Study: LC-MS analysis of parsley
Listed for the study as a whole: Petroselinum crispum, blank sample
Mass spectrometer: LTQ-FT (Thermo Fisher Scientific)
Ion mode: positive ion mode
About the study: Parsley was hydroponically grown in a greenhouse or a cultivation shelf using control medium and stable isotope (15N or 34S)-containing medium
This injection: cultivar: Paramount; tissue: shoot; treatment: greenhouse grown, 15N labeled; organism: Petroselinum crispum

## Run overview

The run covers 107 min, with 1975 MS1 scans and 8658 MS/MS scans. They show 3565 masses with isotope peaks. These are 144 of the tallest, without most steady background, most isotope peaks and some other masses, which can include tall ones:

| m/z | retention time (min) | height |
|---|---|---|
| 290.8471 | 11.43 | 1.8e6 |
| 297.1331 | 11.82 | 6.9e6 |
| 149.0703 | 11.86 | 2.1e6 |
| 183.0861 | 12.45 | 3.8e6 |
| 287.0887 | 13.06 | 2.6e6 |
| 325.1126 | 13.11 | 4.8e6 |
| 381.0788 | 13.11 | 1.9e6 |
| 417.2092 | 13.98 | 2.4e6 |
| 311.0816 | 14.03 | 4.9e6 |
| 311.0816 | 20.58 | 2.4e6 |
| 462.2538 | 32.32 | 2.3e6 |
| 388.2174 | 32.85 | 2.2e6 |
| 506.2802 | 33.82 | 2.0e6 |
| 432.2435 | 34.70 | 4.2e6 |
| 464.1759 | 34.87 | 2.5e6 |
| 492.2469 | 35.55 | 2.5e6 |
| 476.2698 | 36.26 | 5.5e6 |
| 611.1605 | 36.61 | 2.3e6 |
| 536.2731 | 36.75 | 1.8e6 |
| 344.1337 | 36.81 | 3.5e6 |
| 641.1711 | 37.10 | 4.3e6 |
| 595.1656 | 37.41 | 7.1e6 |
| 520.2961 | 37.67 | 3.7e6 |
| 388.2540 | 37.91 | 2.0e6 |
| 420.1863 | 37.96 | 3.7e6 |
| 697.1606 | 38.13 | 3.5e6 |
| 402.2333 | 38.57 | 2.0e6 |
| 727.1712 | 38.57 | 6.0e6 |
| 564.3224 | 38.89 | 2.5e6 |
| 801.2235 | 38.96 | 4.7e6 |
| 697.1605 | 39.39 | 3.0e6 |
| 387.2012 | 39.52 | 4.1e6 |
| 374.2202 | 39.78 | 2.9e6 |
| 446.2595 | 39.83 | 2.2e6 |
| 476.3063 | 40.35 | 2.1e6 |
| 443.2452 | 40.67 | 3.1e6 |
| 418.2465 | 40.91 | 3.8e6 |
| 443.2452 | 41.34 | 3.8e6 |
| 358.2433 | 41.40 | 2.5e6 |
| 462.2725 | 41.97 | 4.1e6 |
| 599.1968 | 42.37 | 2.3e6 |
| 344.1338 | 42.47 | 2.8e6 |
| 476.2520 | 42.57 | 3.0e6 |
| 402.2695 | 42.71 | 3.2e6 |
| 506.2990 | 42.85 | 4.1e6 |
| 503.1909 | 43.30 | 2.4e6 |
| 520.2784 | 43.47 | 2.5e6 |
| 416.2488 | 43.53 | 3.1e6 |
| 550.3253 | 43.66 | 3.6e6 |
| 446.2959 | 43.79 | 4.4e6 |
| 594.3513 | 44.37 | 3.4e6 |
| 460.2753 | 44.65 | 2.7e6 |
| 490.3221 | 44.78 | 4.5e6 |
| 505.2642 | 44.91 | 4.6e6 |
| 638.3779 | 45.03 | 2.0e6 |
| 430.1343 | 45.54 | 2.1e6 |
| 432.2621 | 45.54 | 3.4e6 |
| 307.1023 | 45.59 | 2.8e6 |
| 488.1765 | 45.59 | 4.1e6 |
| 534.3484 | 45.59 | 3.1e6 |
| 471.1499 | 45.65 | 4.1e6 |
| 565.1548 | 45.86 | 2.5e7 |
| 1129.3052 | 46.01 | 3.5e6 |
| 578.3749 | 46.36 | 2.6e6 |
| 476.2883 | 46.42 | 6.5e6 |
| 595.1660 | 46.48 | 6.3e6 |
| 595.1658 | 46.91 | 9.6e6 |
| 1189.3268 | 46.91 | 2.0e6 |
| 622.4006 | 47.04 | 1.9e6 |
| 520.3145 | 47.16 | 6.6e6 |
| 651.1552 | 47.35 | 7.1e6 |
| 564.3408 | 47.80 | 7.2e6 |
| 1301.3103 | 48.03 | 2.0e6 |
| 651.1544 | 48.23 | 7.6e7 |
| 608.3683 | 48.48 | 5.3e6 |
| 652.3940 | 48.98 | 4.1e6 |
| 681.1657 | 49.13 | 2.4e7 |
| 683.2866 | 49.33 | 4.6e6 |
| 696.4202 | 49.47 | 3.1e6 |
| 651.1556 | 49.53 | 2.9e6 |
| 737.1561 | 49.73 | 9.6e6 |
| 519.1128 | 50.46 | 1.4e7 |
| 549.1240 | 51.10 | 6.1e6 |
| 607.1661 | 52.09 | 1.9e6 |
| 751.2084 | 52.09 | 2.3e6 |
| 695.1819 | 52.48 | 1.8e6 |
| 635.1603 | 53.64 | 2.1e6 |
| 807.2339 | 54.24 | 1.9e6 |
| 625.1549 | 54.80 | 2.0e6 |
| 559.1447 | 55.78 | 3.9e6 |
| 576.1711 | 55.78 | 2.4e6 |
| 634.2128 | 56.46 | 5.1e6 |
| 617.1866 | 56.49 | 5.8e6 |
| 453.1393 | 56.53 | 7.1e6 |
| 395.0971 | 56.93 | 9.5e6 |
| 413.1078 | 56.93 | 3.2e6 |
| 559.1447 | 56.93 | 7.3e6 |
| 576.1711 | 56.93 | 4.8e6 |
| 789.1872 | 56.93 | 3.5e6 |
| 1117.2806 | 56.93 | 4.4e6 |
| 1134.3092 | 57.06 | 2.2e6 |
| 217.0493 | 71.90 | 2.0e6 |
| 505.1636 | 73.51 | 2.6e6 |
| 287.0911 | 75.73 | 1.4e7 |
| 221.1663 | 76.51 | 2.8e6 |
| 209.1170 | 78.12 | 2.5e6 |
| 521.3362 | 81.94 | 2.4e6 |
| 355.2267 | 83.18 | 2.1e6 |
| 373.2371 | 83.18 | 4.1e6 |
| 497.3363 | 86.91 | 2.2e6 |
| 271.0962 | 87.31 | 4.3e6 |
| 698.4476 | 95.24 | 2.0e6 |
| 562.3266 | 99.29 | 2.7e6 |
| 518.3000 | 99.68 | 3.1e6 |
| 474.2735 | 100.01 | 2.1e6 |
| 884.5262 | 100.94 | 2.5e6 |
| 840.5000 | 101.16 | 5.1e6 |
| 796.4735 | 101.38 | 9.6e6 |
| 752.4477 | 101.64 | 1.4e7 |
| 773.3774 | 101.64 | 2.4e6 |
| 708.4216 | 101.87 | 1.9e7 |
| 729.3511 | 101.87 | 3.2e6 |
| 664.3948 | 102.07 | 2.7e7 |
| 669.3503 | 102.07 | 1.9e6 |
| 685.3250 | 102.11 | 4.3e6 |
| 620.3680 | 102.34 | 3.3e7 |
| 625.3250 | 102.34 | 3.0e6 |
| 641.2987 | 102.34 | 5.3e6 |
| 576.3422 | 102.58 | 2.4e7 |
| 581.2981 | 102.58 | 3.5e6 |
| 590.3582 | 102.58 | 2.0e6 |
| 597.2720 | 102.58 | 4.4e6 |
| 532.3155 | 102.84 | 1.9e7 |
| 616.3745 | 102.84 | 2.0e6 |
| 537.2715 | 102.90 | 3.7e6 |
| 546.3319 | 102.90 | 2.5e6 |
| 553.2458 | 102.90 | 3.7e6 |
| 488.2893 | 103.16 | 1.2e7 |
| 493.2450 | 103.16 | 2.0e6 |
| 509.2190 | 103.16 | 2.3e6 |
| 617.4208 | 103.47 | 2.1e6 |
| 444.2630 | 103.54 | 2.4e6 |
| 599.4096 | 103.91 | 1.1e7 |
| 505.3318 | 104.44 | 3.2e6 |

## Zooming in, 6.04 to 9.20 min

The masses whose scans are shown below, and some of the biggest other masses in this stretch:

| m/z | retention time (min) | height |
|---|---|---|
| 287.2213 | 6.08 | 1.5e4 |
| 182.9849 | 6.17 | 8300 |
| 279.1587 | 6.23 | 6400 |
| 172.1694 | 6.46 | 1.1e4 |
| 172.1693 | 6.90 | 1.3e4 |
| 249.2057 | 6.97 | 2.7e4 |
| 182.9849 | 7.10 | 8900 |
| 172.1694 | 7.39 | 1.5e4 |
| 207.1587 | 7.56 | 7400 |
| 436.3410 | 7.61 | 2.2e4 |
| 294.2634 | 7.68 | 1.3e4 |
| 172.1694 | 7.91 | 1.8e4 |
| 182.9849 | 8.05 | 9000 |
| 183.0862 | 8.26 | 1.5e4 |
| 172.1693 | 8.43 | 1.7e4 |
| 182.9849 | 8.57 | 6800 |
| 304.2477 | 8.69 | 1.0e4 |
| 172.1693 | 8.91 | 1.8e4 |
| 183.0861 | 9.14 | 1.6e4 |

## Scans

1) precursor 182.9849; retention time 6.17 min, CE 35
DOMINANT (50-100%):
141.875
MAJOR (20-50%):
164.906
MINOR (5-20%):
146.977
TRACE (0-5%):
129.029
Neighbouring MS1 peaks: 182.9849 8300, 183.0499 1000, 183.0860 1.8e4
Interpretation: Likely inorganic or metal-containing ion. Estimated probability 0.80. The spectrum may be mixed.

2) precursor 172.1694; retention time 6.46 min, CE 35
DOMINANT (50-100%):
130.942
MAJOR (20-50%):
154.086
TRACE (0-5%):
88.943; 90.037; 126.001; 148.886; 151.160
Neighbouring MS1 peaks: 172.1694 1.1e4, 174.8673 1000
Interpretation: The ion is C10H22NO+. Some main peaks are unassigned, so the spectrum may be mixed.

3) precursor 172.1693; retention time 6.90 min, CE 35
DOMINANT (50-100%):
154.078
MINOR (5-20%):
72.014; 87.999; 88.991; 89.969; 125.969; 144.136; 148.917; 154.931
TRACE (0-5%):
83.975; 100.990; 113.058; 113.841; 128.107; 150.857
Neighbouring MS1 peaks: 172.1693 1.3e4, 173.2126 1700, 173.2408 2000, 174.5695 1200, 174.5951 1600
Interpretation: Ion formula probably C10H22NO+. This scan alone may not settle the call. Some main peaks are unassigned, so the spectrum may be mixed.

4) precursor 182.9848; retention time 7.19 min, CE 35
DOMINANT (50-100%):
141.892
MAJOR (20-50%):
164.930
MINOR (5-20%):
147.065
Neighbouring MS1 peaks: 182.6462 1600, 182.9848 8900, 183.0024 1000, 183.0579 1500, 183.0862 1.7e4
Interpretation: Likely inorganic or metal-containing ion. Estimated probability 0.65. The spectrum may be mixed.

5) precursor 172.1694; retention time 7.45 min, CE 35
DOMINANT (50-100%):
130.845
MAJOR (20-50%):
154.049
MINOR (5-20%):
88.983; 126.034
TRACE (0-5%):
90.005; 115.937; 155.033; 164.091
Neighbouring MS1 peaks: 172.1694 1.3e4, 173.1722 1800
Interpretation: Ion formula probably C10H22NO+. Some main peaks are unassigned, so the spectrum may be mixed.

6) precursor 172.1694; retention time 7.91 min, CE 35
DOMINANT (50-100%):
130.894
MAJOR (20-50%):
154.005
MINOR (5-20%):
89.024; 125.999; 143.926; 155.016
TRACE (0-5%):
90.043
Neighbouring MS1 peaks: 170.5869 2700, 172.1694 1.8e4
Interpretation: Ion formula probably C10H22NO+. Some main peaks are unassigned, so the spectrum may be mixed.

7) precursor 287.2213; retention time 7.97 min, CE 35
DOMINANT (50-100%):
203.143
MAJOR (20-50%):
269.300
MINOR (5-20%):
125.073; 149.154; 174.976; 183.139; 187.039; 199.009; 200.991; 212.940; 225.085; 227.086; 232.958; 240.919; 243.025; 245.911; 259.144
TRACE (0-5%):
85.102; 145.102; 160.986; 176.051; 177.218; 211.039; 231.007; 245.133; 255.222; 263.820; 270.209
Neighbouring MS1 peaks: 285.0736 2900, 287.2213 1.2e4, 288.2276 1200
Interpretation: Ion formula probably C16H31O4+. Some main peaks are unassigned, so the spectrum may be mixed.

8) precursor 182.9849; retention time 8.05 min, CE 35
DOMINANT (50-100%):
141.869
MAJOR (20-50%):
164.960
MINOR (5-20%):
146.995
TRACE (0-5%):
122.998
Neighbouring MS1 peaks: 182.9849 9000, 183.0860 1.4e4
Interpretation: Likely inorganic or metal-containing ion. Estimated probability 0.65. The spectrum may be mixed.

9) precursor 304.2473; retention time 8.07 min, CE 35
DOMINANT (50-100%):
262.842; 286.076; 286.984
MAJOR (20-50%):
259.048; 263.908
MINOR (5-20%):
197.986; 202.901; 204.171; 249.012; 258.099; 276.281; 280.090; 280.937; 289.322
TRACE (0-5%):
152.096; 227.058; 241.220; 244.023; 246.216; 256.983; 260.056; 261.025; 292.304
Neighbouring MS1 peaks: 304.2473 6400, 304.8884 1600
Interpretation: Ion formula probably C16H34NO4+. This ion alone may not settle the call. Some main peaks are unassigned, so the spectrum may be mixed.

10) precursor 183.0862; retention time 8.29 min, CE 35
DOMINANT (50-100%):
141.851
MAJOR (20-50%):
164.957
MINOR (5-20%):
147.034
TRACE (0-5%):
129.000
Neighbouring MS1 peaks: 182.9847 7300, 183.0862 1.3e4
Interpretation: Ion formula probably C6H15O6+. Some main peaks are unassigned, so the spectrum may be mixed.

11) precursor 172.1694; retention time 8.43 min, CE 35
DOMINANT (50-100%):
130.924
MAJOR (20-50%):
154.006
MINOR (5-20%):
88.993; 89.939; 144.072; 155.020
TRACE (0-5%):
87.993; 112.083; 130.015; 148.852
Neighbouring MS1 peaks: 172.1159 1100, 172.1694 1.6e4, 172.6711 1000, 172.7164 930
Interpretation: Ion formula probably C10H22NO+. Some main peaks are unassigned, so the spectrum may be mixed.

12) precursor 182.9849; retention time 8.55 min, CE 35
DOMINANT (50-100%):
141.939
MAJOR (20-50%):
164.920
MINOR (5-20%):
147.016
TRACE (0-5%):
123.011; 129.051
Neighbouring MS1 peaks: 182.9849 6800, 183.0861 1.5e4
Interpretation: Likely inorganic or metal-containing ion. Estimated probability 0.65. The spectrum may be mixed.

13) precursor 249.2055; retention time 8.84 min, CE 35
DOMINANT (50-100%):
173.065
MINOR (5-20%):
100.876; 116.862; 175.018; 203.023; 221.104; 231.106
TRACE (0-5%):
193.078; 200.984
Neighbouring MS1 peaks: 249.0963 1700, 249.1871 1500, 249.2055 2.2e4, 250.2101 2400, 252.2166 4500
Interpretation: Likely inorganic or metal-containing ion. This scan alone may not settle the call. Estimated probability 0.78.

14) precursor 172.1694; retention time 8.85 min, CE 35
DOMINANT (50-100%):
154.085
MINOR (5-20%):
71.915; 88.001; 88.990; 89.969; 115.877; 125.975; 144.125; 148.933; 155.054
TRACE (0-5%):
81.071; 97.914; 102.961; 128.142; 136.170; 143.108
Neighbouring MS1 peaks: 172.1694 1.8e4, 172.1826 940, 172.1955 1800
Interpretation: Ion formula probably C10H22NO+. This scan alone may not settle the call. Some main peaks are unassigned, so the spectrum may be mixed.

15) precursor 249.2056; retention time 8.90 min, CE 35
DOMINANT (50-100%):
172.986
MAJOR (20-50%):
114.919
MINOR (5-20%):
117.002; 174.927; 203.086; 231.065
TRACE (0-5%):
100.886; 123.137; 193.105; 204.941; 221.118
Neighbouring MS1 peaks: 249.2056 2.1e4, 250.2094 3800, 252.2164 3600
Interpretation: Likely inorganic or metal-containing ion. This scan alone may not settle the call. Estimated probability 0.78.

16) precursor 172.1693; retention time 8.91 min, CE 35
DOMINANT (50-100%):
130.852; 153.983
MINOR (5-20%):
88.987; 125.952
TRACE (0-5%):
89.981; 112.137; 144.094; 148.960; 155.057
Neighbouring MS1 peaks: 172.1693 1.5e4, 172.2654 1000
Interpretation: Ion formula probably C10H22NO+. This scan alone may not settle the call. Some main peaks are unassigned, so the spectrum may be mixed.

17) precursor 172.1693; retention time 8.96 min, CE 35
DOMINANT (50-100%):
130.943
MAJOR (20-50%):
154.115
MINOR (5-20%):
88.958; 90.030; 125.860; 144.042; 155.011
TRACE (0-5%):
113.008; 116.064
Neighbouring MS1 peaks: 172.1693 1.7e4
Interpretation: Ion formula probably C10H22NO+. Some main peaks are unassigned, so the spectrum may be mixed.

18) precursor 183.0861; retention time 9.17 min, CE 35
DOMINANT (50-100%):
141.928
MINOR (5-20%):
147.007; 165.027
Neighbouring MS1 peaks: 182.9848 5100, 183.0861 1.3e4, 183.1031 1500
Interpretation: Ion formula probably C6H15O6+. Some main peaks are unassigned, so the spectrum may be mixed.

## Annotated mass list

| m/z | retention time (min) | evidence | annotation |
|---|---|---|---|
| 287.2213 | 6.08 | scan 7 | tentatively C16H31O4+ (the spectrum may be mixed) |
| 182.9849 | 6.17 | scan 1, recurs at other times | probably an inorganic or metal-containing ion (perhaps background, or a peak's tail) |
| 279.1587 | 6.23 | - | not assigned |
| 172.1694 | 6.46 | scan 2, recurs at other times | probably C10H22NO+ (the spectrum may be mixed) (perhaps background, or a peak's tail) |
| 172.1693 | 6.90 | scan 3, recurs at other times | tentatively C10H22NO+ (the spectrum may be mixed) (perhaps background, or a peak's tail) |
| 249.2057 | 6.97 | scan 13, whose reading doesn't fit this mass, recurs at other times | not assigned (perhaps background, or a peak's tail) |
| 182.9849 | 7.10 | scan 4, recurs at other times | probably an inorganic or metal-containing ion (perhaps background, or a peak's tail) |
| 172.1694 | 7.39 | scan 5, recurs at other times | tentatively C10H22NO+ (the spectrum may be mixed) (perhaps background, or a peak's tail) |
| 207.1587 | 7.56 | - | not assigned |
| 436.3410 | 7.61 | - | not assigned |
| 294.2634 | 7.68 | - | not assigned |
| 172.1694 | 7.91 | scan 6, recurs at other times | tentatively C10H22NO+ (the spectrum may be mixed) (perhaps background, or a peak's tail) |
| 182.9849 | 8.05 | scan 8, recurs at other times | probably an inorganic or metal-containing ion (perhaps background, or a peak's tail) |
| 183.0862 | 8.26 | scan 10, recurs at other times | tentatively C6H15O6+ (the spectrum may be mixed) (perhaps background, or a peak's tail) |
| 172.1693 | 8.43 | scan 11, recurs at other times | tentatively C10H22NO+ (the spectrum may be mixed) (perhaps background, or a peak's tail) |
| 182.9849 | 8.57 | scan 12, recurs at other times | probably an inorganic or metal-containing ion (perhaps background, or a peak's tail) |
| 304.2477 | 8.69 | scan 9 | tentatively C16H34NO4+ (the spectrum may be mixed) |
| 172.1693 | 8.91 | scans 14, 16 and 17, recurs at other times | tentatively C10H22NO+ (the spectrum may be mixed) (perhaps background, or a peak's tail) |
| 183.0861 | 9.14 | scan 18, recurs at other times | tentatively C6H15O6+ (the spectrum may be mixed) (perhaps background, or a peak's tail) |